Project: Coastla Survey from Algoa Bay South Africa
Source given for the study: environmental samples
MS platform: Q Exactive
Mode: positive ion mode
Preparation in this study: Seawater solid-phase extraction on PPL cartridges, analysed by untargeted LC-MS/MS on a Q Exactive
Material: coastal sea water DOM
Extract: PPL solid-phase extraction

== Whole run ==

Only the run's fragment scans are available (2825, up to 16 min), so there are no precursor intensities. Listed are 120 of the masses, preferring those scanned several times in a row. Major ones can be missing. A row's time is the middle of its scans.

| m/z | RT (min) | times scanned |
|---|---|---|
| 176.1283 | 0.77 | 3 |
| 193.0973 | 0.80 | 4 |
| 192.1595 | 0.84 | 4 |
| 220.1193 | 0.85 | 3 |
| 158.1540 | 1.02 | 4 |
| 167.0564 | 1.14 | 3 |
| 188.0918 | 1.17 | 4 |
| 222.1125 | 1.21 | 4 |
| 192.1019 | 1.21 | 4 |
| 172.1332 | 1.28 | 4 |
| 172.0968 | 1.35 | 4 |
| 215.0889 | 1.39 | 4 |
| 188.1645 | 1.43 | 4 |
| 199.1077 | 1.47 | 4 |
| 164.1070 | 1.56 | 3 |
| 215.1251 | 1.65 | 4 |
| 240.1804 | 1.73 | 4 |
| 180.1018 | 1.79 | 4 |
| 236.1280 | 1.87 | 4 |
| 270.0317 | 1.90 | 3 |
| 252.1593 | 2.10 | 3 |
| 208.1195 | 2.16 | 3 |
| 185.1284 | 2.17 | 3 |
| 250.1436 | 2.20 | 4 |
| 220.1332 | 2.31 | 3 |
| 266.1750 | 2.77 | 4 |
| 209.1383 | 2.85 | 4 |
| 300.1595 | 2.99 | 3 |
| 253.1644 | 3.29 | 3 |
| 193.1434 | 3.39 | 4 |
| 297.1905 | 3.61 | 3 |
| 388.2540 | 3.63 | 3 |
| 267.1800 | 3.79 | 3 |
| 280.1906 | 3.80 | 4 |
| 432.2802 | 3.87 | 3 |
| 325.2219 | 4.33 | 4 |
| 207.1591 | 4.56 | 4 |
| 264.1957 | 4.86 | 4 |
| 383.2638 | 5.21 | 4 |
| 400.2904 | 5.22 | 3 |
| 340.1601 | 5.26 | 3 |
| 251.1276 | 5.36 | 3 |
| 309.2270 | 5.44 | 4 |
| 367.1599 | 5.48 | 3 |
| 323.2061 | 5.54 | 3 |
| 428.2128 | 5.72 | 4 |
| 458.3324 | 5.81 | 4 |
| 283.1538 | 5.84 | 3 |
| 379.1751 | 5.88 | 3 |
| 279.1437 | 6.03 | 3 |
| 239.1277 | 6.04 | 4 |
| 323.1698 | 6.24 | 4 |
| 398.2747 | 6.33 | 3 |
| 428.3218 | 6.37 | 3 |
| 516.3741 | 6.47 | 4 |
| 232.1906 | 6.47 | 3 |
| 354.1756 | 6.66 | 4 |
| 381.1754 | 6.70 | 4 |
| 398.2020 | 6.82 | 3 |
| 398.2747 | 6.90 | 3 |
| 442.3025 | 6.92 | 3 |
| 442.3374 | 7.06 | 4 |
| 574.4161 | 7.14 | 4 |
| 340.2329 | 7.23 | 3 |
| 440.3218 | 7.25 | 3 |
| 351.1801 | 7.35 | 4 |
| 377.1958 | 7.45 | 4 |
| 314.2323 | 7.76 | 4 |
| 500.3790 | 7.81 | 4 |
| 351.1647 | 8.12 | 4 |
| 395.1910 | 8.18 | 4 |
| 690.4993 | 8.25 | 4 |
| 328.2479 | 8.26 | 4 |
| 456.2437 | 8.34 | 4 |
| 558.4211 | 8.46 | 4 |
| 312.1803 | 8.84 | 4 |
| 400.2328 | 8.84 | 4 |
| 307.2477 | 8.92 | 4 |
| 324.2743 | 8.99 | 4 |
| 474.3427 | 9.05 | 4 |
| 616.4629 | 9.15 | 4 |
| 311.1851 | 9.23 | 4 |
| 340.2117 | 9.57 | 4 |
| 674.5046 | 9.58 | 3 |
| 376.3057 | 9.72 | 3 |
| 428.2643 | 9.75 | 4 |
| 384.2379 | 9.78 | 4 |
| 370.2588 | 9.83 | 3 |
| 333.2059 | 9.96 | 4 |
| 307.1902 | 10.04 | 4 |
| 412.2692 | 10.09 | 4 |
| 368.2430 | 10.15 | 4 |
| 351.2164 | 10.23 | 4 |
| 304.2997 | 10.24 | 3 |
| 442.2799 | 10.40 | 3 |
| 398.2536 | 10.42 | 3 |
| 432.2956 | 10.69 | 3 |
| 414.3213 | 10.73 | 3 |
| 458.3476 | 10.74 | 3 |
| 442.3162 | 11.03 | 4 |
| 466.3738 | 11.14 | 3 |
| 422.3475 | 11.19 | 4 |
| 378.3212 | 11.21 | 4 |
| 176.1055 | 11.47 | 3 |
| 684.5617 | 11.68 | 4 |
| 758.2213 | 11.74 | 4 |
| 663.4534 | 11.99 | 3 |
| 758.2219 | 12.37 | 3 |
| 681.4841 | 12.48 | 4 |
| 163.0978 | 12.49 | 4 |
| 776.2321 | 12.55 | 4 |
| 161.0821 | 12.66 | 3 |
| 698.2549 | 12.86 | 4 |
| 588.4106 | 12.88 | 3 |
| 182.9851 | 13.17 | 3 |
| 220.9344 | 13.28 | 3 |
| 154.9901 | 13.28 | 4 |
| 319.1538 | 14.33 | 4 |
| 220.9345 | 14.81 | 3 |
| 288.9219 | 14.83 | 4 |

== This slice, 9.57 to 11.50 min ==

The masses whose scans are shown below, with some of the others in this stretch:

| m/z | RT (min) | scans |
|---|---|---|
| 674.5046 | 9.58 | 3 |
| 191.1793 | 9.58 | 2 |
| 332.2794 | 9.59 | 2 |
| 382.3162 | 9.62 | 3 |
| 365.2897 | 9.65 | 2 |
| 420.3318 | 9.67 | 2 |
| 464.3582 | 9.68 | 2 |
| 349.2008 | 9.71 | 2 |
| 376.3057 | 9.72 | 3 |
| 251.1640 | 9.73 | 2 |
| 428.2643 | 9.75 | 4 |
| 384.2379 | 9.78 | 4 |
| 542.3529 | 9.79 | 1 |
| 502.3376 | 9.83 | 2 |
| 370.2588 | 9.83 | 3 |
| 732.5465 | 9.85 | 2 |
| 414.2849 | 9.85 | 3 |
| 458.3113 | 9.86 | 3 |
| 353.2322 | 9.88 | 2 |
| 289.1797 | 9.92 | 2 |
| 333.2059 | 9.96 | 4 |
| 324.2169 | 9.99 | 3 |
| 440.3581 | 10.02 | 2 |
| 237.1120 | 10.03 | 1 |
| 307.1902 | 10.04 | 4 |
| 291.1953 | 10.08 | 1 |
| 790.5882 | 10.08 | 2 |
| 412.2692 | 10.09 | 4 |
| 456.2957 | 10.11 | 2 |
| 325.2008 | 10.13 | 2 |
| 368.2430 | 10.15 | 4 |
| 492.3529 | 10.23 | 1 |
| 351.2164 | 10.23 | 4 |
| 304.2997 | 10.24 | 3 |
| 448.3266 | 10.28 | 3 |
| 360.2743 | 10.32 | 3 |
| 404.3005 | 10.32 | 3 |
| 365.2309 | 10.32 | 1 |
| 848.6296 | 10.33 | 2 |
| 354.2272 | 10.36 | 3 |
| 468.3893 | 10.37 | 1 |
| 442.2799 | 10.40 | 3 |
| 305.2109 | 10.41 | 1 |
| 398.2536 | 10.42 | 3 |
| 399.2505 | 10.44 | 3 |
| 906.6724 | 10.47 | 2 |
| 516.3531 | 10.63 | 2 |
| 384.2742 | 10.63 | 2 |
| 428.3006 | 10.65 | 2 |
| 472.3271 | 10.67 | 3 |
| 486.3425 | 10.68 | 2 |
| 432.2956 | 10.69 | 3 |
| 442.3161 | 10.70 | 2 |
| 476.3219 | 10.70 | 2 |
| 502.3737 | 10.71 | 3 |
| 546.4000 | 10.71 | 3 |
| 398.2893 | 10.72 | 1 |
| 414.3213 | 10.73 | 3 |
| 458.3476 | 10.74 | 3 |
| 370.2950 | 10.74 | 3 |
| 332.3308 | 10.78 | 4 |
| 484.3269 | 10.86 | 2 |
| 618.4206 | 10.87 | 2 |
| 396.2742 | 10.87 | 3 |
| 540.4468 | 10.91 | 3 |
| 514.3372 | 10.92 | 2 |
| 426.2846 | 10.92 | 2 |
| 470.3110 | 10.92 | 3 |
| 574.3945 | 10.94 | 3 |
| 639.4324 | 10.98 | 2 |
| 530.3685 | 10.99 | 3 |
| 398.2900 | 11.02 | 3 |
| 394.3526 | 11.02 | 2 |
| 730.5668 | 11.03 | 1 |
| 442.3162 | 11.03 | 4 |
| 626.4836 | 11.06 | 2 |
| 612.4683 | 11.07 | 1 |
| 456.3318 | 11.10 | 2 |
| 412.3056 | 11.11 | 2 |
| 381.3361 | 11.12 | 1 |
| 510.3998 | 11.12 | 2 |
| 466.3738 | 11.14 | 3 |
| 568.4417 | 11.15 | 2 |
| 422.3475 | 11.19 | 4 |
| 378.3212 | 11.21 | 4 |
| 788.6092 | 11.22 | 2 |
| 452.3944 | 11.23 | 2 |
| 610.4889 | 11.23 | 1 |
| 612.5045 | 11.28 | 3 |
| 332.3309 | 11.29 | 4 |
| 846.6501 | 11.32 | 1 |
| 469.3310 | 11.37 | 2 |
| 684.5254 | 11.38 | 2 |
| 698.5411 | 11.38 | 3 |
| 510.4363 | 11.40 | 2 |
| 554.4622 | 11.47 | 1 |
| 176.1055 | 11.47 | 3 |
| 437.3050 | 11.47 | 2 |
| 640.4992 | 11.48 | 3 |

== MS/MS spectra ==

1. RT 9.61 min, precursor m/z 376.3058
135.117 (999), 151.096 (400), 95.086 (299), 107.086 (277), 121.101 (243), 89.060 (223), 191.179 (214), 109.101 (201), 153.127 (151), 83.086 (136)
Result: Ion C20H42NO5+, likely [M+NH4]+ of C20H38O5; structure open.
Peaks:
- 191.179 C14H23+
- 153.127 C10H17O+
- 151.096 C6H15O4+
- 135.117 C10H15+
- 109.101 C8H13+
- 107.086 C8H11+
- 95.086 C7H11+
- 83.086 C6H11+

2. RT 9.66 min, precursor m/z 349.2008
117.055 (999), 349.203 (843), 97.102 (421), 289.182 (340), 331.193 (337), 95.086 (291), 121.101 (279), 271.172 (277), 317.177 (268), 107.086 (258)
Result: Composition C20H29O5+; not identified further.
Peaks:
- 349.203 precursor
- 117.055 C5H9O3+
- 107.086 C8H11+
- 97.102 C7H13+
- 95.086 C7H11+

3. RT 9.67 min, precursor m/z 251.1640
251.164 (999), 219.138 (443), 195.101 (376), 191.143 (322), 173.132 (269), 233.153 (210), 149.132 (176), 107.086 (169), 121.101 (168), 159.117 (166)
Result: Ion C15H23O3+, likely [M+H]+ of C15H22O3; structure open.
Peaks:
- 251.164 precursor
- 233.153 C15H21O2+ (loss of H2O)
- 219.138 C14H19O2+ (loss of CH4O)
- 195.101 C11H15O3+ (loss of C4H8)
- 191.143 C13H19O+ (loss of C2H4O2)
- 173.132 C13H17+ (loss of C2H6O3)
- 159.117 C12H15+ (loss of C3H8O3)
- 149.132 C11H17+
- 107.086 C8H11+

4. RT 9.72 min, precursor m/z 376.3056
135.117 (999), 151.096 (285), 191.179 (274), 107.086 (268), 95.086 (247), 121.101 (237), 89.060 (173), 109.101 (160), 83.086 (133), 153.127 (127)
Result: Ion C20H42NO5+, likely [M+NH4]+ of C20H38O5; structure open.
Peaks:
- 191.179 C14H23+
- 153.127 C10H17O+
- 151.096 C6H15O4+
- 135.117 C10H15+
- 109.101 C8H13+
- 107.086 C8H11+
- 95.086 C7H11+
- 83.086 C6H11+

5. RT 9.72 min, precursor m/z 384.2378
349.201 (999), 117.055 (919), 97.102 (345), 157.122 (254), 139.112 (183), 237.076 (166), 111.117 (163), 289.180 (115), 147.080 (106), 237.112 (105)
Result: Ion C20H34NO6+, likely [M+NH4]+ of C20H30O6; structure open.
Peaks:
- 349.201 C20H29O5+ (loss of H2O + NH3)
- 289.180 C18H25O3+
- 237.112 C13H17O4+
- 157.122 C9H17O2+
- 147.080 C10H11O+
- 139.112 C9H15O+
- 117.055 C5H9O3+
- 111.117 C8H15+
- 97.102 C7H13+

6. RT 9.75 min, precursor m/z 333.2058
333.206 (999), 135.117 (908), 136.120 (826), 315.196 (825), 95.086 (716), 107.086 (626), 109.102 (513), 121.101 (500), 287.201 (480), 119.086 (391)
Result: Composition C20H29O4+; not identified further.
Peaks:
- 333.206 precursor
- 315.196 C20H27O3+ (loss of H2O)
- 287.201 C19H27O2+ (loss of CH2O2)
- 135.117 C10H15+
- 119.086 C9H11+
- 109.102 C8H13+
- 107.086 C8H11+
- 95.086 C7H11+

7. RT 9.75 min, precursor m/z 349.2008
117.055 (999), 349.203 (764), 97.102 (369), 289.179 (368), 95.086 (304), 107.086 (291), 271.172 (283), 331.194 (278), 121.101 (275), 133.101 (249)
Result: Composition C20H29O5+; not identified further.
Peaks:
- 349.203 precursor
- 117.055 C5H9O3+
- 107.086 C8H11+
- 97.102 C7H13+
- 95.086 C7H11+

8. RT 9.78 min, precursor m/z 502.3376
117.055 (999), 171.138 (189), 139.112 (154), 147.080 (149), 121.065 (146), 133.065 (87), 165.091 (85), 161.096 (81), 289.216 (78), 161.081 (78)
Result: Ion C26H48NO8+, likely [M+NH4]+ of C26H44O8; structure open.
Peaks:
- 171.138 C10H19O2+
- 165.091 C10H13O2+
- 161.096 C11H13O+
- 161.081 C7H13O4+
- 147.080 C10H11O+
- 139.112 C9H15O+
- 133.065 C9H9O+
- 121.065 C8H9O+
- 117.055 C5H9O3+

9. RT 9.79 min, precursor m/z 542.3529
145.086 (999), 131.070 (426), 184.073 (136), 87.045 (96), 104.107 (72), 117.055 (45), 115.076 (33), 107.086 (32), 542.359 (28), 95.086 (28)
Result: Ion C25H52NO11+, likely [M+NH4]+ of C25H48O11; structure open.
Peaks:
- 542.359 precursor
- 145.086 C7H13O3+
- 131.070 C6H11O3+
- 117.055 C5H9O3+
- 87.045 C4H7O2+

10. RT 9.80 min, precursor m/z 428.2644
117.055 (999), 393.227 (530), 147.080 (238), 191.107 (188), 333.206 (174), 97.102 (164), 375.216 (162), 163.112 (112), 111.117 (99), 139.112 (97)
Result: Ion C22H38NO7+, likely [M+NH4]+ of C22H34O7; structure open.
Peaks:
- 393.227 C22H33O6+ (loss of H2O + NH3)
- 375.216 C22H31O5+ (loss of 2 H2O + NH3)
- 333.206 C20H29O4+
- 191.107 C12H15O2+
- 163.112 C11H15O+
- 147.080 C10H11O+
- 139.112 C9H15O+
- 117.055 C5H9O3+
- 111.117 C8H15+
- 97.102 C7H13+

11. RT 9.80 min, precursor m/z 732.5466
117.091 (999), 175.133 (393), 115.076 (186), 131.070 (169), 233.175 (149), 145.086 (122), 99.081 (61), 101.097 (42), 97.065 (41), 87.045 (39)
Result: Likely PPG (12), CC(O)COC(C)COC(C)COC(C)COC(C)COC(C)COC(C)COC(C)COC(C)COC(C)COC(C)COC(C)CO (C36H74O13, [M+NH4]+).
Peaks:
- 233.175 C12H25O4+
- 175.133 C9H19O3+
- 145.086 C7H13O3+
- 131.070 C6H11O3+
- 117.091 C6H13O2+
- 115.076 C6H11O2+
- 101.097 C6H13O+
- 99.081 C6H11O+
- 97.065 C6H9O+
Chance of each structure for C36H74O13 [M+NH4]+:
- PPG (12), CC(O)COC(C)COC(C)COC(C)COC(C)COC(C)COC(C)COC(C)COC(C)COC(C)COC(C)COC(C)CO 0.89
- not listed 0.11

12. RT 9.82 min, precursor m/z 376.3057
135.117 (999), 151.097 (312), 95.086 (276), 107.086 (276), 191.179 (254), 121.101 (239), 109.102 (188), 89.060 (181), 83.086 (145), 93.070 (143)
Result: Ion C20H42NO5+, likely [M+NH4]+ of C20H38O5; structure open.
Peaks:
- 191.179 C14H23+
- 151.097 C6H15O4+
- 135.117 C10H15+
- 109.102 C8H13+
- 107.086 C8H11+
- 95.086 C7H11+
- 93.070 C7H9+
- 83.086 C6H11+

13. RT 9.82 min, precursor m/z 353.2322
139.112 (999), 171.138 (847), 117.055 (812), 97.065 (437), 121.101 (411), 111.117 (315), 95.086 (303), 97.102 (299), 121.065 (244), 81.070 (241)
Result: Ion C20H33O5+, likely [M+H]+ of C20H32O5; structure open.
Peaks:
- 171.138 C10H19O2+
- 139.112 C9H15O+
- 121.065 C8H9O+
- 117.055 C5H9O3+
- 111.117 C8H15+
- 97.102 C7H13+
- 97.065 C6H9O+
- 95.086 C7H11+
- 81.070 C6H9+

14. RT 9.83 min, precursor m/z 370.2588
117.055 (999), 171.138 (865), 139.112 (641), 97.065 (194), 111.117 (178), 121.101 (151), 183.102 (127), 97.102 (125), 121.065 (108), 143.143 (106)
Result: Elutes with scan 13, and the two masses fit one molecule, C20H32O5, as [M+H]+ there and [M+NH4]+ here. That would make the ion C20H36NO5+.
Peaks:
- 183.102 C10H15O3+
- 171.138 C10H19O2+
- 143.143 C9H19O+
- 139.112 C9H15O+
- 121.065 C8H9O+
- 117.055 C5H9O3+
- 111.117 C8H15+
- 97.102 C7H13+
- 97.065 C6H9O+

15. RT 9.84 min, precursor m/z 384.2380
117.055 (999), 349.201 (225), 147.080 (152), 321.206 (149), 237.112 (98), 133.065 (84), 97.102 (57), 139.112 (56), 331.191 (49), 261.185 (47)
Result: Ion C20H34NO6+, likely [M+NH4]+ of C20H30O6; structure open.
Peaks:
- 349.201 C20H29O5+ (loss of H2O + NH3)
- 331.191 C20H27O4+ (loss of 2 H2O + NH3)
- 321.206 C19H29O4+ (loss of CH5NO2)
- 261.185 C17H25O2+
- 237.112 C13H17O4+
- 147.080 C10H11O+
- 139.112 C9H15O+
- 133.065 C9H9O+
- 117.055 C5H9O3+
- 97.102 C7H13+

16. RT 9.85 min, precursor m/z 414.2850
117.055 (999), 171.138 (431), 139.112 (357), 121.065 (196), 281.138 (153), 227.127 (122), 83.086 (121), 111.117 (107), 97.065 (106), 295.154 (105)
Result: Ion C22H40NO6+, likely [M+NH4]+ of C22H36O6; structure open.
Peaks:
- 227.127 C12H19O4+
- 171.138 C10H19O2+
- 139.112 C9H15O+
- 121.065 C8H9O+
- 117.055 C5H9O3+
- 111.117 C8H15+
- 97.065 C6H9O+
- 83.086 C6H11+

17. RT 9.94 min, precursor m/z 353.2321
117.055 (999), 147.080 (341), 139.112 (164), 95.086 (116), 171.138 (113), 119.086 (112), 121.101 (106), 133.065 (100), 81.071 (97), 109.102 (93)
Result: Ion C20H33O5+, likely [M+H]+ of C20H32O5; structure open.
Peaks:
- 171.138 C10H19O2+
- 147.080 C10H11O+
- 139.112 C9H15O+
- 133.065 C9H9O+
- 119.086 C9H11+
- 117.055 C5H9O3+
- 109.102 C8H13+
- 95.086 C7H11+
- 81.071 C6H9+

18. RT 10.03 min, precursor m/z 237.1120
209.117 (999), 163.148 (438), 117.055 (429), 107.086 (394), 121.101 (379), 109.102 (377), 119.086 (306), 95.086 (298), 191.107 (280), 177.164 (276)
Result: Ion C13H17O4+, likely [M+H]+ of C13H16O4; structure open.
Peaks:
- 209.117 C12H17O3+ (loss of CO)
- 191.107 C12H15O2+ (loss of CH2O2)
- 119.086 C9H11+
- 117.055 C5H9O3+
- 109.102 C8H13+
- 107.086 C8H11+
- 95.086 C7H11+

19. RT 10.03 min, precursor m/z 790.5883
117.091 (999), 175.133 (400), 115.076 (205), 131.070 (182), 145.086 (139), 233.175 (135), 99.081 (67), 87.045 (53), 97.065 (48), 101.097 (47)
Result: Likely CC(O)COC(C)COC(C)COC(C)COC(C)COC(C)COC(C)COC(C)COC(C)COC(C)COC(C)COC(C)COC(C)CO (C39H80O14, [M+NH4]+).
Peaks:
- 233.175 C12H25O4+
- 175.133 C9H19O3+
- 145.086 C7H13O3+
- 131.070 C6H11O3+
- 117.091 C6H13O2+
- 115.076 C6H11O2+
- 101.097 C6H13O+
- 99.081 C6H11O+
- 97.065 C6H9O+
- 87.045 C4H7O2+
Chance of each structure for C39H80O14 [M+NH4]+:
- CC(O)COC(C)COC(C)COC(C)COC(C)COC(C)COC(C)COC(C)COC(C)COC(C)COC(C)COC(C)COC(C)CO 0.75
- not listed 0.25

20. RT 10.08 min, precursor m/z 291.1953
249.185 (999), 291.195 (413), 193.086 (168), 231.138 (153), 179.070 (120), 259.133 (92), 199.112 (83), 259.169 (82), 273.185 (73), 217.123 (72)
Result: Composition C18H27O3+; not identified further. A better scan would help confirm this.
Peaks:
- 291.195 precursor
- 273.185 C18H25O2+ (loss of H2O)
- 259.169 C17H23O2+ (loss of CH4O)
- 249.185 C16H25O2+ (loss of C2H2O)
- 231.138 C15H19O2+ (loss of C3H8O)
- 217.123 C14H17O2+ (loss of C4H10O)
- 193.086 C11H13O3+ (loss of C7H14)
- 179.070 C10H11O3+

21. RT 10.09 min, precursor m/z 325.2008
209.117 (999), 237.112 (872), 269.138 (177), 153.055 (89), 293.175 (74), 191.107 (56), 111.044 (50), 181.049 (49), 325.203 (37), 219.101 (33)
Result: Ion C18H29O5+, likely [M+H]+ of C18H28O5; structure open.
Peaks:
- 325.203 precursor
- 293.175 C17H25O4+ (loss of CH4O)
- 269.138 C14H21O5+ (loss of C4H8)
- 237.112 C13H17O4+ (loss of C5H12O)
- 209.117 C12H17O3+
- 191.107 C12H15O2+
- 181.049 C9H9O4+
- 153.055 C8H9O3+
- 111.044 C6H7O2+

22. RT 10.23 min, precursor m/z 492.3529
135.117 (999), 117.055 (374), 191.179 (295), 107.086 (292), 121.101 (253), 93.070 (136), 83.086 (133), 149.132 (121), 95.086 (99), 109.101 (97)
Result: Ion C25H50NO8+, likely [M+NH4]+ of C25H46O8; structure open.
Peaks:
- 191.179 C14H23+
- 149.132 C11H17+
- 135.117 C10H15+
- 117.055 C5H9O3+
- 109.101 C8H13+
- 107.086 C8H11+
- 95.086 C7H11+
- 93.070 C7H9+
- 83.086 C6H11+

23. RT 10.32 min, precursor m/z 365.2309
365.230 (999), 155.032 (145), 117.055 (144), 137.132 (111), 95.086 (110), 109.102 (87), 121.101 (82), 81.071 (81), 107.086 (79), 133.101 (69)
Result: Composition C21H33O5+; not identified further. This ion alone may not settle the call.
Peaks:
- 365.230 precursor
- 137.132 C10H17+
- 117.055 C5H9O3+
- 109.102 C8H13+
- 107.086 C8H11+
- 95.086 C7H11+
- 81.071 C6H9+

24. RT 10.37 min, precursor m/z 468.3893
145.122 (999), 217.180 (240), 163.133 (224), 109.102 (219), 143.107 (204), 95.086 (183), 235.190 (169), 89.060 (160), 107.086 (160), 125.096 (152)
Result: Ion C24H54NO7+, likely [M+NH4]+ of C24H50O7; structure open.
Peaks:
- 235.190 C12H27O4+
- 217.180 C12H25O3+
- 163.133 C8H19O3+
- 145.122 C8H17O2+
- 143.107 C8H15O2+
- 125.096 C8H13O+
- 109.102 C8H13+
- 107.086 C8H11+
- 95.086 C7H11+
Chance of each structure for C24H50O7 [M+NH4]+:
- OCCCCOCCCCOCCCCOCCCCOCCCCOCCCCO 0.28
- not listed 0.72

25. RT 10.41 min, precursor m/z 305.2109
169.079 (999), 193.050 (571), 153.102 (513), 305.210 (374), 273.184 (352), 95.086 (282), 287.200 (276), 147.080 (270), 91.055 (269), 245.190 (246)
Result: Composition C19H29O3+; not identified further.
Peaks:
- 305.210 precursor
- 287.200 C19H27O2+ (loss of H2O)
- 273.184 C18H25O2+ (loss of CH4O)
- 245.190 C17H25O+ (loss of C2H4O2)
- 147.080 C10H11O+
- 95.086 C7H11+
- 91.055 C7H7+

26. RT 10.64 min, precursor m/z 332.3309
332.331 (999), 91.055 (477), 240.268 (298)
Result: [M]+ of C23H42N: Benzyl-dimethyl-tetradecylammonium, CCCCCCCCCCCCCC[N+](C)(C)Cc1ccccc1, or an isomer much like it. Likely class: Benzene and substituted derivatives.
Peaks:
- 332.331 precursor
- 240.268 C16H34N+ (loss of C7H8)
- 91.055 C7H7+

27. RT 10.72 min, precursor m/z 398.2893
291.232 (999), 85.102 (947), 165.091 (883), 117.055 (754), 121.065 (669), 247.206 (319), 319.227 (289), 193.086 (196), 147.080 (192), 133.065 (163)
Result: Tentative composition C22H40NO5+.
Peaks:
- 319.227 C20H31O3+
- 291.232 C19H31O2+
- 247.206 C17H27O+
- 193.086 C11H13O3+
- 165.091 C10H13O2+
- 147.080 C10H11O+
- 133.065 C9H9O+
- 121.065 C8H9O+
- 117.055 C5H9O3+
- 85.102 C6H13+

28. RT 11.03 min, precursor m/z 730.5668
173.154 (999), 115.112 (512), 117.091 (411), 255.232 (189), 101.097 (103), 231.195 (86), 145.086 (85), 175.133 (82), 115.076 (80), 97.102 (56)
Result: Ion C37H80NO12+, likely [M+NH4]+ of C37H76O12; structure open. Likely class: Organooxygen compounds.
Peaks:
- 255.232 C16H31O2+
- 231.195 C13H27O3+
- 175.133 C9H19O3+
- 173.154 C10H21O2+
- 145.086 C7H13O3+
- 117.091 C6H13O2+
- 115.112 C7H15O+
- 115.076 C6H11O2+
- 101.097 C6H13O+
- 97.102 C7H13+
Chance of each structure for C37H76O12 [M+NH4]+:
- CCCCOCC(C)OCC(C)OCC(C)OCC(C)OCC(C)OCC(C)OCC(C)OCC(C)OCC(C)OCC(C)OCC(C)O 0.38
- CCCCOC(C)COC(C)COC(C)COC(C)COC(C)COC(C)COC(C)COC(C)COC(C)COC(C)COC(C)CO 0.13
- CCCCOCCCOCCCOCCCOCCCOCCCOCCCOCCCOCCCOCCCOCCCOCCCO 0.03
- not listed 0.46

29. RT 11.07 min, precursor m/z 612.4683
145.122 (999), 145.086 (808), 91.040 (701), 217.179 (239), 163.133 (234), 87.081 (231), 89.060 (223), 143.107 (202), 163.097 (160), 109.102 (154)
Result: By mass alone: 163.133 C8H19O3+, 163.097 C7H15O4+, 145.122 C8H17O2+, 145.086 C7H13O3+, 143.107 C8H15O2+, 109.102 C8H13+, 91.040 C3H7O3+.

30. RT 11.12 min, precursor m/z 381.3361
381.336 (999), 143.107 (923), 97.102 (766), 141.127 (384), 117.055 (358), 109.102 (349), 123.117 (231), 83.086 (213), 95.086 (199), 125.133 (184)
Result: Tentative composition C24H45O3+.
Peaks:
- 381.336 precursor
- 143.107 C8H15O2+
- 141.127 C9H17O+
- 125.133 C9H17+
- 123.117 C9H15+
- 117.055 C5H9O3+
- 109.102 C8H13+
- 97.102 C7H13+
- 95.086 C7H11+
- 83.086 C6H11+

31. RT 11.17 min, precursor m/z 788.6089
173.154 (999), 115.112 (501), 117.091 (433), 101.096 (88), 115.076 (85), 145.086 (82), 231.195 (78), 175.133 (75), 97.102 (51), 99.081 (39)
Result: Ion C40H86NO13+, likely [M+NH4]+ of C40H82O13; structure open.
Peaks:
- 231.195 C13H27O3+
- 175.133 C9H19O3+
- 173.154 C10H21O2+
- 145.086 C7H13O3+
- 117.091 C6H13O2+
- 115.112 C7H15O+
- 115.076 C6H11O2+
- 101.096 C6H13O+
- 97.102 C7H13+
Chance of each structure for C40H82O13 [M+NH4]+:
- CCCCOCC(C)OCC(C)OCC(C)OCC(C)OCC(C)OCC(C)OCC(C)OCC(C)OCC(C)OCC(C)OCC(C)OCC(C)O 0.49
- CCCCOC(C)COC(C)COC(C)COC(C)COC(C)COC(C)COC(C)COC(C)COC(C)COC(C)COC(C)COC(C)CO 0.15
- not listed 0.36

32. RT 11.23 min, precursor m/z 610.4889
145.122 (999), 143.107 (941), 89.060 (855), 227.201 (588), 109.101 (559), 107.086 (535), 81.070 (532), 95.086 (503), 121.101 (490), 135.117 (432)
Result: Tentative composition C32H68NO9+. This ion alone may not settle the call.
Peaks:
- 227.201 C14H27O2+
- 145.122 C8H17O2+
- 143.107 C8H15O2+
- 135.117 C10H15+
- 109.101 C8H13+
- 107.086 C8H11+
- 95.086 C7H11+
- 81.070 C6H9+

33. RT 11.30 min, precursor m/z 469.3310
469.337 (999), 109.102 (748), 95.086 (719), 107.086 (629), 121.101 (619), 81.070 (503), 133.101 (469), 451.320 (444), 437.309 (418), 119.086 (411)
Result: C30H44O4, [M+H]+: CC1(C(=O)O)CCC2(C)CCC3(C)C(=C2C1)CC(=O)C1C2(C)CCC(=O)C(C)(C)C2CCC13C or an isomer (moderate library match).
Peaks:
- 451.320 C30H43O3+ (loss of H2O)
- 119.086 C9H11+
- 109.102 C8H13+
- 107.086 C8H11+
- 95.086 C7H11+
- 81.070 C6H9+

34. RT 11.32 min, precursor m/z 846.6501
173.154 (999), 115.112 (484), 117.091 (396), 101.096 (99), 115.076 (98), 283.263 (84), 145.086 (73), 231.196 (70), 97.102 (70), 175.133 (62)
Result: Ion C43H92NO14+, likely [M+NH4]+ of C43H88O14; structure open.
Peaks:
- 283.263 C18H35O2+
- 231.196 C13H27O3+
- 175.133 C9H19O3+
- 173.154 C10H21O2+
- 145.086 C7H13O3+
- 117.091 C6H13O2+
- 115.112 C7H15O+
- 115.076 C6H11O2+
- 101.096 C6H13O+
- 97.102 C7H13+
Chance of each structure for C43H88O14 [M+NH4]+:
- CCCCOCC(C)OCC(C)OCC(C)OCC(C)OCC(C)OCC(C)OCC(C)OCC(C)OCC(C)OCC(C)OCC(C)OCC(C)OCC(C)O (in silico) 0.17
- CCCCOC(C)COC(C)COC(C)COC(C)COC(C)COC(C)COC(C)COC(C)COC(C)COC(C)COC(C)COC(C)COC(C)CO 0.09
- not listed 0.74

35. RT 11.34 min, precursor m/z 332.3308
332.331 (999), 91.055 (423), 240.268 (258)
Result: [M]+ of C23H42N: Benzyl-dimethyl-tetradecylammonium, CCCCCCCCCCCCCC[N+](C)(C)Cc1ccccc1, or an isomer much like it. Likely class: Benzene and substituted derivatives.
Peaks:
- 332.331 precursor
- 240.268 C16H34N+ (loss of C7H8)
- 91.055 C7H7+

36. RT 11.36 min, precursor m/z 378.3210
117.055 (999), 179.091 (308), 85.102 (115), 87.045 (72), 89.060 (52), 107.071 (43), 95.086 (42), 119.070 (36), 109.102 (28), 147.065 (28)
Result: Tentatively methyl 2-[2-(2-tridecoxyethoxy)ethoxy]acetate, CCCCCCCCCCCCCOCCOCCOCC(=O)OC or a related isomer (C20H40O5, [M+NH4]+).
Peaks:
- 179.091 C7H15O5+
- 117.055 C5H9O3+
- 107.071 C4H11O3+
- 95.086 C7H11+
- 87.045 C4H7O2+
- 85.102 C6H13+

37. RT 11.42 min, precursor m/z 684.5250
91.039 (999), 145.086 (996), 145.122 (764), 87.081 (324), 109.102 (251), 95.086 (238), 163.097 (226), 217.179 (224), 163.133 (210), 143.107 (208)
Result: Tentative formulas, best first: C35H74NO11+, score 0.42. By mass alone: 163.133 C8H19O3+, 163.097 C7H15O4+, 145.122 C8H17O2+, 145.086 C7H13O3+, 143.107 C8H15O2+, 109.102 C8H13+, 91.039 C3H7O3+, 87.081 C5H11O+.

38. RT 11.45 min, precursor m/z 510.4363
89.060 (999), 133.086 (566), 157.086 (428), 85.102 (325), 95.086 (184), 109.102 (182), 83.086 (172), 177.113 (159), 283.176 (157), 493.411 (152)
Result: Ion C27H60NO7+, likely [M+NH4]+ of C27H56O7; structure open.
Peaks:
- 493.411 C27H57O7+ (loss of NH3)
- 283.176 C12H27O7+
- 157.086 C8H13O3+
- 109.102 C8H13+
- 95.086 C7H11+
- 85.102 C6H13+
- 83.086 C6H11+
Chance of each structure for C27H56O7 [M+NH4]+:
- CCCCCCCCCCCCCCCOCCOCCOCCOCCOCCOCCO 0.52
- not listed 0.48

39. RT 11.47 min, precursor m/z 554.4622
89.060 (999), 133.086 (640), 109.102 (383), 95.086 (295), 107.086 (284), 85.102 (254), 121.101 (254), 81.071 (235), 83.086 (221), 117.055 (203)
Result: Ion C29H64NO8+, likely [M+NH4]+ of C29H60O8; structure open. A better scan would help confirm this.
Peaks:
- 117.055 C5H9O3+
- 109.102 C8H13+
- 107.086 C8H11+
- 95.086 C7H11+
- 85.102 C6H13+
- 83.086 C6H11+
- 81.071 C6H9+
Chance of each structure for C29H60O8 [M+NH4]+:
- CCCCCCCCCCCCCCCOCCOCCOCCOCCOCCOCCOCCO 0.37
- CC(C)CCCC(C)CCCC(C)CCOCCOCCOCCOCCOCCOCCOCCO 0.04
- not listed 0.59

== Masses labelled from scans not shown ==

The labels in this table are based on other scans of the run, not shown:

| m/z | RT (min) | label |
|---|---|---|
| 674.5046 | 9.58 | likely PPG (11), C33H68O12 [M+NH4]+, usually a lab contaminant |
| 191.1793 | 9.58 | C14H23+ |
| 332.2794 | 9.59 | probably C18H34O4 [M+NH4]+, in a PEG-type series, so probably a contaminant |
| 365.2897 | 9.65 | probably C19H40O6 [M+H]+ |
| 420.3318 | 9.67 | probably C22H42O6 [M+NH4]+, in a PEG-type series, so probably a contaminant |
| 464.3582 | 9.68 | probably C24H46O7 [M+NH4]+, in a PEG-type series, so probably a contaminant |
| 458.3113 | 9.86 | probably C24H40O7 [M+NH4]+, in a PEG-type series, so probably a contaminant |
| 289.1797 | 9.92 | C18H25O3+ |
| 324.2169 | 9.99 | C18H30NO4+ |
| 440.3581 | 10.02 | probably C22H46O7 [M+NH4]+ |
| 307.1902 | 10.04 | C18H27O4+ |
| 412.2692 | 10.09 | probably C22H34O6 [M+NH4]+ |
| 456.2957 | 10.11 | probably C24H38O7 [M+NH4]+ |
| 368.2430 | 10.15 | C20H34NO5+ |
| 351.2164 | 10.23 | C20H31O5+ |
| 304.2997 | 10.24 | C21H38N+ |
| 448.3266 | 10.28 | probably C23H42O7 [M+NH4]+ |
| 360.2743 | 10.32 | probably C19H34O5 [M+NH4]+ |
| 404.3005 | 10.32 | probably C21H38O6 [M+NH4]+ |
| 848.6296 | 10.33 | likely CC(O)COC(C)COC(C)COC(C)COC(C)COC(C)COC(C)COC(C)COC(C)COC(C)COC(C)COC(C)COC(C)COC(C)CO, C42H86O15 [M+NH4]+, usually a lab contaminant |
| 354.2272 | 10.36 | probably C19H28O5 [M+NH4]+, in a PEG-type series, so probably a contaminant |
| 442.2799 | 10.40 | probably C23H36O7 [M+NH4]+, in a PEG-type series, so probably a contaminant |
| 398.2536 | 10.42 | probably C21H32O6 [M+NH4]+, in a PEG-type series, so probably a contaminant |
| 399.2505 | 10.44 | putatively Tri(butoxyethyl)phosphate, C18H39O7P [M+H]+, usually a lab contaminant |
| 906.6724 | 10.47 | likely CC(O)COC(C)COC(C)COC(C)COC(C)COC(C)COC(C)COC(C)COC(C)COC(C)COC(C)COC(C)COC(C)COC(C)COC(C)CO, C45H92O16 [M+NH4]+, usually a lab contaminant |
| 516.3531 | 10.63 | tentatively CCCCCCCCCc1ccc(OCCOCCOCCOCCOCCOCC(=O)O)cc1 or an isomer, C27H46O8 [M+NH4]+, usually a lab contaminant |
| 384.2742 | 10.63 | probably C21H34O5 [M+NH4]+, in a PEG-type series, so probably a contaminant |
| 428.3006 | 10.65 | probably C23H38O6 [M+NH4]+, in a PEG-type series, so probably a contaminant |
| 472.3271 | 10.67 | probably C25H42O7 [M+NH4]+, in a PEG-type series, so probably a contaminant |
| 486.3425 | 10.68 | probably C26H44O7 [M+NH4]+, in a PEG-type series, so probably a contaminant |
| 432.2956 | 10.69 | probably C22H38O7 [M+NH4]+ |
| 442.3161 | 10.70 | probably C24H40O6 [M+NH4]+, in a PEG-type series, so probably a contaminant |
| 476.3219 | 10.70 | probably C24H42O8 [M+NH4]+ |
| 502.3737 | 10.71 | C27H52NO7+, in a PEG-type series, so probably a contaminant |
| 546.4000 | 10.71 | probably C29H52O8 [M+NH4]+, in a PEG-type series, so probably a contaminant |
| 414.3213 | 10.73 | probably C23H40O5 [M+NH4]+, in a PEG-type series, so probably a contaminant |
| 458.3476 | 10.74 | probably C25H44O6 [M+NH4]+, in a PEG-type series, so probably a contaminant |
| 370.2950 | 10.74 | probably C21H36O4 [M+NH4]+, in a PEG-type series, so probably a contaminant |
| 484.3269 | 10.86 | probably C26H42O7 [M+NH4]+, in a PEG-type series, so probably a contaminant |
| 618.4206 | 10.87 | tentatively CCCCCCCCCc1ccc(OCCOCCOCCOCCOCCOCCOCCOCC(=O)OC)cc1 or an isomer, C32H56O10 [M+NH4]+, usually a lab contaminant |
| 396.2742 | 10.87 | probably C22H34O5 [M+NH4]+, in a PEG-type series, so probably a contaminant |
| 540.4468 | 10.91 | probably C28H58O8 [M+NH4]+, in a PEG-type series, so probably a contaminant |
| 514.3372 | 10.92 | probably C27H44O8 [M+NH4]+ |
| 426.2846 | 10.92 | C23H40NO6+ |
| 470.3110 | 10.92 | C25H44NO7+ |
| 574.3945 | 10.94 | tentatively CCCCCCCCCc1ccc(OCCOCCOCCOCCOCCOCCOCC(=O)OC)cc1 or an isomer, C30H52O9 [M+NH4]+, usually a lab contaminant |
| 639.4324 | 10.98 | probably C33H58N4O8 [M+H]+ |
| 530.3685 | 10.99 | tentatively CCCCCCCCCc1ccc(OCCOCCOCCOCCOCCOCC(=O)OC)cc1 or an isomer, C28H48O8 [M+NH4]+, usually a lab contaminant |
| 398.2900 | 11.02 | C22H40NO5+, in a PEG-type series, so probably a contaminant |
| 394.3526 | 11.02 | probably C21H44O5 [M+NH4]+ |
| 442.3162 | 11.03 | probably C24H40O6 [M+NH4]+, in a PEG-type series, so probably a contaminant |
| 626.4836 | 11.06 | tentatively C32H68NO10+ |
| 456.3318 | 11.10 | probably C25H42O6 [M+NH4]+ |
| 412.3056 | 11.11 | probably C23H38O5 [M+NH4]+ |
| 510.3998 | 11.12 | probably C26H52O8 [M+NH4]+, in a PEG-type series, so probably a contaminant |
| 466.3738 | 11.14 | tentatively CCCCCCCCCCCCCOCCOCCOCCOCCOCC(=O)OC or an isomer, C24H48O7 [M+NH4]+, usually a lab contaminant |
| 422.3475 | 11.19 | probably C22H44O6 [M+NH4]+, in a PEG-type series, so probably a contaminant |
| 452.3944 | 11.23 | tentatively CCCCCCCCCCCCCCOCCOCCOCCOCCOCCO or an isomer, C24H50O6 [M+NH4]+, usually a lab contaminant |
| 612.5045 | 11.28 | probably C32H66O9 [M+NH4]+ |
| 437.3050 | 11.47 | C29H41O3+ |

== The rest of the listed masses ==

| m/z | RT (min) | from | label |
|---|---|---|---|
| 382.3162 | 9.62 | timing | probably [M+NH4]+ of the molecule that gives 365.2897 (C19H40O6) |
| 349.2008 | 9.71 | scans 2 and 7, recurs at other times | C20H29O5+ (perhaps background, or a peak's tail) |
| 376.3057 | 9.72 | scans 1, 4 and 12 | probably C20H38O5 [M+NH4]+, in a PEG-type series, so probably a contaminant |
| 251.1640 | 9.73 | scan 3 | probably C15H22O3 [M+H]+ |
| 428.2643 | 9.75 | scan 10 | probably C22H34O7 [M+NH4]+, in a PEG-type series, so probably a contaminant |
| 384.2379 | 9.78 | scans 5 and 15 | probably C20H30O6 [M+NH4]+, in a PEG-type series, so probably a contaminant |
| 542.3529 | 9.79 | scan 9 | probably C25H48O11 [M+NH4]+ |
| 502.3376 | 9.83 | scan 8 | probably C26H44O8 [M+NH4]+, in a PEG-type series, so probably a contaminant |
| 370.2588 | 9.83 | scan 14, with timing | probably [M+NH4]+ of the molecule that gives 353.2322 (C20H32O5) |
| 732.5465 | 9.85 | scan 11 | likely PPG (12), C36H74O13 [M+NH4]+, usually a lab contaminant |
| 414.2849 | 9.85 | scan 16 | probably C22H36O6 [M+NH4]+, in a PEG-type series, so probably a contaminant |
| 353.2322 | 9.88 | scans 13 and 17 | probably C20H32O5 [M+H]+ |
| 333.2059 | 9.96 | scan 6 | C20H29O4+ |
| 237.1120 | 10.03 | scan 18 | probably C13H16O4 [M+H]+ |
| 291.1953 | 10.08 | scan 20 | probably C18H27O3+ |
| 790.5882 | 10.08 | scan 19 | likely CC(O)COC(C)COC(C)COC(C)COC(C)COC(C)COC(C)COC(C)COC(C)COC(C)COC(C)COC(C)COC(C)CO, C39H80O14 [M+NH4]+, usually a lab contaminant |
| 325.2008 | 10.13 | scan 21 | probably C18H28O5 [M+H]+ |
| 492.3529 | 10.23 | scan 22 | probably C25H46O8 [M+NH4]+ |
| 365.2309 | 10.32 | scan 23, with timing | probably C21H33O5+, though it may just be [M+Na]+ of the molecule that gives 360.2743 (C19H34O5) |
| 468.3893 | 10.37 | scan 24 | probably C24H50O7 [M+NH4]+ |
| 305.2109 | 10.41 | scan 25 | C19H29O3+ |
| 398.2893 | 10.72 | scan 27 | tentatively C22H40NO5+, in a PEG-type series, so probably a contaminant |
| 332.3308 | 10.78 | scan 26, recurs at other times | Benzyl-dimethyl-tetradecylammonium or an isomer, C23H42N [M]+, usually a lab contaminant (perhaps background, or a peak's tail) |
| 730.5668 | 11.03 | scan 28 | probably C37H76O12 [M+NH4]+ |
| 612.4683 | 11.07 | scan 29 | unknown |
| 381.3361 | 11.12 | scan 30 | tentatively C24H45O3+ |
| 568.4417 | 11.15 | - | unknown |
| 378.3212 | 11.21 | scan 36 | tentatively methyl 2-[2-(2-tridecoxyethoxy)ethoxy]acetate or an isomer, C20H40O5 [M+NH4]+, usually a lab contaminant |
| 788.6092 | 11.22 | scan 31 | probably C40H82O13 [M+NH4]+ |
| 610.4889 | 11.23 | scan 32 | tentatively C32H68NO9+ |
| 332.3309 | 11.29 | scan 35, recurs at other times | Benzyl-dimethyl-tetradecylammonium or an isomer, C23H42N [M]+, usually a lab contaminant (perhaps background, or a peak's tail) |
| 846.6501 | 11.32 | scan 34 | probably C43H88O14 [M+NH4]+ |
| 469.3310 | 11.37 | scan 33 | tentatively CC1(C(=O)O)CCC2(C)CCC3(C)C(=C2C1)CC(=O)C1C2(C)CCC(=O)C(C)(C)C2CCC13C or an isomer, C30H44O4 [M+H]+ |
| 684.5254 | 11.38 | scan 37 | unknown |
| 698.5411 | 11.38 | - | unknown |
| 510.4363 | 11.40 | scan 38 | probably C27H56O7 [M+NH4]+ |
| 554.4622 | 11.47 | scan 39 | probably C29H60O8 [M+NH4]+ |
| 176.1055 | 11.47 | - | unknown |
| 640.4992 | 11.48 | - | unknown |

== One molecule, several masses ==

- At 9.65 min, 2 masses probably come from one molecule, C19H40O6: 365.2897 [M+H]+ and 382.3162 [M+NH4]+.
- At 9.88 min, 2 masses probably come from one molecule, C20H32O5: 353.2322 [M+H]+ and 370.2588 [M+NH4]+.